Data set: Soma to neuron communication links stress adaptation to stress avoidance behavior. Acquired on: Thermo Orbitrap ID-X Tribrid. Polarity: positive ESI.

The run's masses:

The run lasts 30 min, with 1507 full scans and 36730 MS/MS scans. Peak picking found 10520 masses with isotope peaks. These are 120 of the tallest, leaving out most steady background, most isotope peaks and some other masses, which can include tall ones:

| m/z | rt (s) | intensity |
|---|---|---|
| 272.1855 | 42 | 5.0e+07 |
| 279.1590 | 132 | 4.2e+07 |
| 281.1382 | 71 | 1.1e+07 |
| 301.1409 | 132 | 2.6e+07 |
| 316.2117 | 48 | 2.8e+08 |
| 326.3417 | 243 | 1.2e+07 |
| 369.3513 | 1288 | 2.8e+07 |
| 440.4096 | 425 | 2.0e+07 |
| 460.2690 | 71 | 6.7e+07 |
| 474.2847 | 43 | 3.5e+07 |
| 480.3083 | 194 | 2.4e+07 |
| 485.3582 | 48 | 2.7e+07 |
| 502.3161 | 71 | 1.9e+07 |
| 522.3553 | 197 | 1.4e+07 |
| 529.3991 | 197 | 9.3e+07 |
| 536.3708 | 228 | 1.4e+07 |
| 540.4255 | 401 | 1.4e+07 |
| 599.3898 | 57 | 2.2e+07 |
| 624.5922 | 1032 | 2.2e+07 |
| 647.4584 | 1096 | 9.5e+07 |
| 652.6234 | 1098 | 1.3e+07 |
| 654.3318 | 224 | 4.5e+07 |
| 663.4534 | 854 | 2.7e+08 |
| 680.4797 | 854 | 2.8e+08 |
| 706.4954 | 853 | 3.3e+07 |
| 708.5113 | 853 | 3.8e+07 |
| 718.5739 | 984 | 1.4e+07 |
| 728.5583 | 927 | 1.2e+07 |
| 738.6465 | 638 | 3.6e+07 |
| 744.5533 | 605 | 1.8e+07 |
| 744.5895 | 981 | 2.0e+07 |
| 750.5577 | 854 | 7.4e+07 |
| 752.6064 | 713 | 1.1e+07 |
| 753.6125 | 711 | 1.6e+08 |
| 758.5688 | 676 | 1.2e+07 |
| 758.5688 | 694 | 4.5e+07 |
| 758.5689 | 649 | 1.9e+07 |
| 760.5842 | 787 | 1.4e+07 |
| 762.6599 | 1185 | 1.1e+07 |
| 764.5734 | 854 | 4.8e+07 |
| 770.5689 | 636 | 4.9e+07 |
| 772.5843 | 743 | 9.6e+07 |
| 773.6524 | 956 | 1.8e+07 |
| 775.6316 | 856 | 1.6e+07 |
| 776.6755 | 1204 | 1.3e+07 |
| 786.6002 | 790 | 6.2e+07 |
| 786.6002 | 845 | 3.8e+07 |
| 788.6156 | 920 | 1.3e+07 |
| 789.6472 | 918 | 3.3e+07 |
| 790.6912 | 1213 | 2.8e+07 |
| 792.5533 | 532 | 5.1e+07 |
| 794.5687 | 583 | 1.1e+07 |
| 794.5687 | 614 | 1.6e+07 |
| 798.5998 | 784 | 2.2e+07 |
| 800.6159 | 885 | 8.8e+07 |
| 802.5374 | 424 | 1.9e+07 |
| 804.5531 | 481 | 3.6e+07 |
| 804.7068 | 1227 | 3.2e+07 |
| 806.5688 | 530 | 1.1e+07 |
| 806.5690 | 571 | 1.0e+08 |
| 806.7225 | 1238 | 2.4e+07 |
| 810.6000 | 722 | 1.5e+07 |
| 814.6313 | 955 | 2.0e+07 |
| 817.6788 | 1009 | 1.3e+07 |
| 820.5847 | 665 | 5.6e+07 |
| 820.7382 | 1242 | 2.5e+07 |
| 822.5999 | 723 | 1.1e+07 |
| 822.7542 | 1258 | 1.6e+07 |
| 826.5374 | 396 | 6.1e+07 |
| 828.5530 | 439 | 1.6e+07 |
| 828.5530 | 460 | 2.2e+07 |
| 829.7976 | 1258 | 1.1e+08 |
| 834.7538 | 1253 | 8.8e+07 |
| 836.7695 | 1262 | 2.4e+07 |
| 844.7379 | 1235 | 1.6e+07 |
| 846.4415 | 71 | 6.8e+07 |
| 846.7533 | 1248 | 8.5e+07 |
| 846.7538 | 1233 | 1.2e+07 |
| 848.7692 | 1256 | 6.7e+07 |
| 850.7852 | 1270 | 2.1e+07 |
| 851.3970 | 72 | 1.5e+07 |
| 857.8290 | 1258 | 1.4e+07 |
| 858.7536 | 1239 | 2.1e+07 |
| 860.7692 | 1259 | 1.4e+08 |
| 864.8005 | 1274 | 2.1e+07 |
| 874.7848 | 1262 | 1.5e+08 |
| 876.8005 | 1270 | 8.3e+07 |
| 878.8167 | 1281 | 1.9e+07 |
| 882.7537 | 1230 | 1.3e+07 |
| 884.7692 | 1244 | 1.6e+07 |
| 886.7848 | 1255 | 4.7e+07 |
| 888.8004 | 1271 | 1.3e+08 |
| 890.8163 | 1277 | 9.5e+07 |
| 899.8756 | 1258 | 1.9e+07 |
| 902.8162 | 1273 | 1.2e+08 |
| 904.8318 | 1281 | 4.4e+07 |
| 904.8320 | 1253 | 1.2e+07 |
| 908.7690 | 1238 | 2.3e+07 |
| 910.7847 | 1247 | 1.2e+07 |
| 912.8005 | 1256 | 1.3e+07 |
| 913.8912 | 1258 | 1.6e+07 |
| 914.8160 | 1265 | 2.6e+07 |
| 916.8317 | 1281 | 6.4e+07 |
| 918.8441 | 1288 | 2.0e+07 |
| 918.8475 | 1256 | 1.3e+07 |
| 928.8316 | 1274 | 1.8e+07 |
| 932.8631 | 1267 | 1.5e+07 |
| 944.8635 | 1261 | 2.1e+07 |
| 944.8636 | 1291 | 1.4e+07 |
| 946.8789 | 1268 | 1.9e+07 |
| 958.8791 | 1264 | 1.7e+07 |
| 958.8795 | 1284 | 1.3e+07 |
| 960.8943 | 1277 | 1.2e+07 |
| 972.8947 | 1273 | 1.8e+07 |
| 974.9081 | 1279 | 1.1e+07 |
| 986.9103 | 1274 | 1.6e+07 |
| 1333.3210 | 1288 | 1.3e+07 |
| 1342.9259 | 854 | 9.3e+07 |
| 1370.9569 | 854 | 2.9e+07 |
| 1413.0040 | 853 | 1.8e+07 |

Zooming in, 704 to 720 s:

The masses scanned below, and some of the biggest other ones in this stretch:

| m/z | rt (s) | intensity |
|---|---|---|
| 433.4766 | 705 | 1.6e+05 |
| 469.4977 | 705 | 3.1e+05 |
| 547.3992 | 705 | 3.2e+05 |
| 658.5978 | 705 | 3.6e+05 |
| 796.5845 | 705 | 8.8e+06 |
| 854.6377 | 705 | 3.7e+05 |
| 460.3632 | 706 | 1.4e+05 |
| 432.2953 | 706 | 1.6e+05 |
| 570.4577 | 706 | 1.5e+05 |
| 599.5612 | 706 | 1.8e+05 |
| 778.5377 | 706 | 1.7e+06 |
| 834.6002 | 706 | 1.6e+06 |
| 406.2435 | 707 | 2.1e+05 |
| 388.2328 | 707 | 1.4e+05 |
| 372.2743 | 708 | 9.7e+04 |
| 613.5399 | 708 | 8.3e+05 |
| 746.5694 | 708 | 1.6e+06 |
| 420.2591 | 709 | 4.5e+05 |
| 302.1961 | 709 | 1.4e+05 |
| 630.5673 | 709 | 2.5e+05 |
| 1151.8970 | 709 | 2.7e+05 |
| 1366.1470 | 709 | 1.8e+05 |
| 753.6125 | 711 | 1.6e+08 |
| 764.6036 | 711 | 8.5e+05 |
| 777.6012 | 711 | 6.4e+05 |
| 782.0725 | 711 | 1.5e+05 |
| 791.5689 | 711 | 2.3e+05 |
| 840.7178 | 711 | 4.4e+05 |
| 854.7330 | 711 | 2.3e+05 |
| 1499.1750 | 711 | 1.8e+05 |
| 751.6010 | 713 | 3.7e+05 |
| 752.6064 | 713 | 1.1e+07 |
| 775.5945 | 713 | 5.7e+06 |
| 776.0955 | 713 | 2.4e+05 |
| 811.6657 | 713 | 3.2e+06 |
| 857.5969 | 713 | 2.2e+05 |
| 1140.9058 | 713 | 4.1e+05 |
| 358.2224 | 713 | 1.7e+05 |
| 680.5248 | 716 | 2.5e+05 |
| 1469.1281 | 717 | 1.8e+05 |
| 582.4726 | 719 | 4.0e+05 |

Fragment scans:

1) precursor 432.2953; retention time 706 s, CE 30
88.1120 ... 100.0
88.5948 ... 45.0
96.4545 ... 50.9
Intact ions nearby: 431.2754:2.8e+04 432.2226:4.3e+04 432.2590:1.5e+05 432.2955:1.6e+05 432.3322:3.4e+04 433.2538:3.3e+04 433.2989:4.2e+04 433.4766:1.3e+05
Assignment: Ion formula probably C22H42NO7+. This scan alone may not settle the call. The spectrum may be mixed.
Annotated peaks:
  88.1120 C5H14N+

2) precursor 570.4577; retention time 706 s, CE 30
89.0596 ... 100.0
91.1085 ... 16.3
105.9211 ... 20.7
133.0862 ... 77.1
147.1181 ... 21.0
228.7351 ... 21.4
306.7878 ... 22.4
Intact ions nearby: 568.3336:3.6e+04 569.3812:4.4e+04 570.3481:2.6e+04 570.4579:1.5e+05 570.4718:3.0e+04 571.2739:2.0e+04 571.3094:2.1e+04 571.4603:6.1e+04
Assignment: Ion C29H64NO9+, likely [M+NH4]+ of C29H60O9; structure open. Class: Organooxygen compounds. This scan alone may not settle the call.
Annotated peaks:
  133.0862 C6H13O3+
  89.0596 C4H9O2+
Chance of each structure for C29H60O9 [M+NH4]+:
  CCCCCCCCCCCCCOCCOCCOCCOCCOCCOCCOCCOCCO 0.29
  CC(C)CCCCCCCCCCOCCOCCOCCOCCOCCOCCOCCOCCO 0.04
  CCCCCCCCCCCCOCC(C)OCCOCCOCCOCCOCCOCCOCCO 0.03
  none of these 0.64

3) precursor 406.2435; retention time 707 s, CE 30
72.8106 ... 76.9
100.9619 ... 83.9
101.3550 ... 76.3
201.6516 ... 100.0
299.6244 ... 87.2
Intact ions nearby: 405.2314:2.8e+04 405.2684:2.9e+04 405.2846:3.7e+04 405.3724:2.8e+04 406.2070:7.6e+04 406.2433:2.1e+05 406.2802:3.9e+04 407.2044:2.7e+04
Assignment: Ion formula probably C19H36NO8+. This scan alone may not settle the call. Much of the strong signal is not assigned to this ion.

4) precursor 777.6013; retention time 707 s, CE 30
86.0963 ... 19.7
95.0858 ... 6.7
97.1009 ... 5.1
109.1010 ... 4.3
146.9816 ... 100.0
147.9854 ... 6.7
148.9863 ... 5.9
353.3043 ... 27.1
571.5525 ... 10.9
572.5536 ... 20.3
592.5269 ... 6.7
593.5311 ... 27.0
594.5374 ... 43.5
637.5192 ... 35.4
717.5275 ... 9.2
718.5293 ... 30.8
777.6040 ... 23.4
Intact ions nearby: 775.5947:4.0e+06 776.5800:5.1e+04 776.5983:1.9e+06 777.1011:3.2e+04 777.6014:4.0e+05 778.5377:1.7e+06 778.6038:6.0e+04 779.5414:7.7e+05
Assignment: Fragments with one fitting formula: 97.1009 C7H13+, 95.0858 C7H11+, 86.0963 C5H12N+.

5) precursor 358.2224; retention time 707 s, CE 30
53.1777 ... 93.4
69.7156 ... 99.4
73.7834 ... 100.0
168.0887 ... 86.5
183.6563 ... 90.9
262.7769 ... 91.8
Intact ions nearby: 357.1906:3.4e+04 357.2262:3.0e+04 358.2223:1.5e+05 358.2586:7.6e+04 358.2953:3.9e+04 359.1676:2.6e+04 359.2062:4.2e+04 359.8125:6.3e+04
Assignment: Ion formula probably C18H32NO6+. Another ion of the same compound would help confirm this. Much of the strong signal is not assigned to this ion.

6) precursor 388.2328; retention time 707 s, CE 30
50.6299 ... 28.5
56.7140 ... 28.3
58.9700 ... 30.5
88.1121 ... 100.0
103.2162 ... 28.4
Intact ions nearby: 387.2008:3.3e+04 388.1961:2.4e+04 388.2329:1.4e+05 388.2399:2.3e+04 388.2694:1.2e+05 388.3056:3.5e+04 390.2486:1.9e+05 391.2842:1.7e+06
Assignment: Ion formula probably C19H34NO7+. Another ion of the same compound would help confirm this. Much of the strong signal is not assigned to this ion. The spectrum may be mixed.

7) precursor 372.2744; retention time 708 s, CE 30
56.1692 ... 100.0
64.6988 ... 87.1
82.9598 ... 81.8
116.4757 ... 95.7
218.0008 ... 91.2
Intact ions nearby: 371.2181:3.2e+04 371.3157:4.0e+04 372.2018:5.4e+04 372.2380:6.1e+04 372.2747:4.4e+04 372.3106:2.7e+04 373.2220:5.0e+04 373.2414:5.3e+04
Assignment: Ion formula probably C20H38NO5+. This scan alone may not settle the call. Much of the strong signal is not assigned to this ion. The spectrum may be mixed.

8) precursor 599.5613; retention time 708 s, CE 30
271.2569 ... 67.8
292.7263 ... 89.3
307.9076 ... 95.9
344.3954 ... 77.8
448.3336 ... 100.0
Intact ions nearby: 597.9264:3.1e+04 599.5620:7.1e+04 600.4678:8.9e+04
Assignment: Ion formula probably C37H75O5+. This scan alone may not settle the call. Much of the strong signal is not assigned to this ion.

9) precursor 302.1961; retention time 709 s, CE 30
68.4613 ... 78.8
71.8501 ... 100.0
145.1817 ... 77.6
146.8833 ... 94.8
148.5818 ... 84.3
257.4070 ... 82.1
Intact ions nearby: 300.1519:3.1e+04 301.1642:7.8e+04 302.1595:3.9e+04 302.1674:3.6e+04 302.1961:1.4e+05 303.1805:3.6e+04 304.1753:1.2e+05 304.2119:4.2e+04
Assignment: Ion formula probably C15H28NO5+. This scan alone may not settle the call. Much of the strong signal is not assigned to this ion.

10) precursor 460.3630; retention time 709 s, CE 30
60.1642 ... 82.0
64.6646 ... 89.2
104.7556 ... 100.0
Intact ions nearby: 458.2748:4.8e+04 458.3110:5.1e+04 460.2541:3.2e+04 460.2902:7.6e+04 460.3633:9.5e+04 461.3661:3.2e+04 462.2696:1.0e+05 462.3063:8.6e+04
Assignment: Ion formula probably C25H50NO6+. This scan alone may not settle the call. Much of the strong signal is not assigned to this ion. The spectrum may be mixed.

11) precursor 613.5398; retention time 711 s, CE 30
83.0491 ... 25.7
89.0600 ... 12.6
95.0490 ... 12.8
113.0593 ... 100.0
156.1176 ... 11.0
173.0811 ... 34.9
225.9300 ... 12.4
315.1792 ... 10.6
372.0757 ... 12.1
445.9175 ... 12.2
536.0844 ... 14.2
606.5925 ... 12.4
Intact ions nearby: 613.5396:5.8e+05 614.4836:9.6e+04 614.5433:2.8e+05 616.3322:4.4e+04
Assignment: Ion C37H73O6+, likely [M+H]+ of C37H72O6; structure open.
Annotated peaks:
  173.0811 C8H13O4+
  113.0593 C6H9O2+
  95.0490 C6H7O+
  83.0491 C5H7O+
Chance of each structure for C37H72O6 [M+H]+:
  CC(=O)OC1CC(O)C(OC(C)CCCCCCCCCCCCCCCCCCCCCCCCCC(C)O)OC1C (in silico) 0.10
  none of these 0.90

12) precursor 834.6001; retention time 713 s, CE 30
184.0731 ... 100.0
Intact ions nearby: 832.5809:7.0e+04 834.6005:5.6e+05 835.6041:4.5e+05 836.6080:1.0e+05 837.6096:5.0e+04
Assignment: [M+H]+ of PC 40:6, C48H84NO8P.
Annotated peaks:
  184.0731 C5H15NO4P+

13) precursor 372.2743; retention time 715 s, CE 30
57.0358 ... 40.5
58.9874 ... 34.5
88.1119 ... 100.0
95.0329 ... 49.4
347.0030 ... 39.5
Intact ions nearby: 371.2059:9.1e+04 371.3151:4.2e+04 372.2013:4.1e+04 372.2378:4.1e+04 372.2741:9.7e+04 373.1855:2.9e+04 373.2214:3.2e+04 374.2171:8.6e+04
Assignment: Ion formula probably C20H38NO5+.
Annotated peaks:
  95.0329 C2H7O4+
  88.1119 C5H14N+

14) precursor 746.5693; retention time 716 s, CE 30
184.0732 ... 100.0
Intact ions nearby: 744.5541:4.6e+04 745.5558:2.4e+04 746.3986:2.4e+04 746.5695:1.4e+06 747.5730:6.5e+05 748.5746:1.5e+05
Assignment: Ion C41H81NO8P+, likely [M+H]+ of C41H80NO8P; structure open.
Annotated peaks:
  184.0732 C5H15NO4P+

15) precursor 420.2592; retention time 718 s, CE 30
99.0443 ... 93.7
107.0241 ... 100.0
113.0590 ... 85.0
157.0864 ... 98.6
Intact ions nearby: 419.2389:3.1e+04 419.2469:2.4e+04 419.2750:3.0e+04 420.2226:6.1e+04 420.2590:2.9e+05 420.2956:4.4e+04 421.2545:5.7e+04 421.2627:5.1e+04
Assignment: Ion formula probably C20H38NO8+.
Annotated peaks:
  157.0864 C8H13O3+
  113.0590 C6H9O2+
  99.0443 C5H7O2+

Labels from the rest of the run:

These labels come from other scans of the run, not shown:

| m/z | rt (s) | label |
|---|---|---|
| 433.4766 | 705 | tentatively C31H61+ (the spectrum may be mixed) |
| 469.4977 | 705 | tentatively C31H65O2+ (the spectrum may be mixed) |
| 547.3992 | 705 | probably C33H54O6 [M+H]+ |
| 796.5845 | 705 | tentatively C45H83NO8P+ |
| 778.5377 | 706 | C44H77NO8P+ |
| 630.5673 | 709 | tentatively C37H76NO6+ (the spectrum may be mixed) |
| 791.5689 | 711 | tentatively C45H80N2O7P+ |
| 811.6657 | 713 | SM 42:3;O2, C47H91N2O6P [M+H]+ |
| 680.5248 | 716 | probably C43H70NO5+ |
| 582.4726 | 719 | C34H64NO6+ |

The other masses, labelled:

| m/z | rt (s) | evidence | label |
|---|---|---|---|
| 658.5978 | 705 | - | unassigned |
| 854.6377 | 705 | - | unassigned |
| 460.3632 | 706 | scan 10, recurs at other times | tentatively C25H50NO6+ (the spectrum may be mixed) (perhaps background, or a peak's tail) |
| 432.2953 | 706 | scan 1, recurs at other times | tentatively C22H42NO7+ (the spectrum may be mixed) (perhaps background, or a peak's tail) |
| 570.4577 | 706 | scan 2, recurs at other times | probably C29H60O9 [M+NH4]+ (perhaps background, or a peak's tail) |
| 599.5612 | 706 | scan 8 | tentatively C37H75O5+ (the spectrum may be mixed) |
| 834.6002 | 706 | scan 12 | PC 40:6, C48H84NO8P [M+H]+ |
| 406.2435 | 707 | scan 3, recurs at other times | tentatively C19H36NO8+ (the spectrum may be mixed) (perhaps background, or a peak's tail) |
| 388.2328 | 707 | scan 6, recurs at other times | tentatively C19H34NO7+ (the spectrum may be mixed) (perhaps background, or a peak's tail) |
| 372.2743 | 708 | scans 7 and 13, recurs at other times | tentatively C20H38NO5+ (the spectrum may be mixed) (perhaps background, or a peak's tail) |
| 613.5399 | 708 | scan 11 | probably C37H72O6 [M+H]+ |
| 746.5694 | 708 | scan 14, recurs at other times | probably C41H80NO8P [M+H]+ (perhaps background, or a peak's tail) |
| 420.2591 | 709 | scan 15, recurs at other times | tentatively C20H38NO8+ (perhaps background, or a peak's tail) |
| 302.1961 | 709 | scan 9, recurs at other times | tentatively C15H28NO5+ (the spectrum may be mixed) (perhaps background, or a peak's tail) |
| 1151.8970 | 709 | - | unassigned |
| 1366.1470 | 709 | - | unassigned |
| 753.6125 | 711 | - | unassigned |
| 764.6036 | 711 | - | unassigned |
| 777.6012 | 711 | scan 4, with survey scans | probably an isotope peak of 775.5945 |
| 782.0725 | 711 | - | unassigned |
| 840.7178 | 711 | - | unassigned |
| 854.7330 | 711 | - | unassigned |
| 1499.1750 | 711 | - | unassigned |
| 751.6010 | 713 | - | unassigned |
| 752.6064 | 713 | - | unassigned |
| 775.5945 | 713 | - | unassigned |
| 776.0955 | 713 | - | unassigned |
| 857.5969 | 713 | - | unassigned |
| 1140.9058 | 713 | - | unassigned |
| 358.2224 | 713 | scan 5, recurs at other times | tentatively C18H32NO6+ (the spectrum may be mixed) (perhaps background, or a peak's tail) |
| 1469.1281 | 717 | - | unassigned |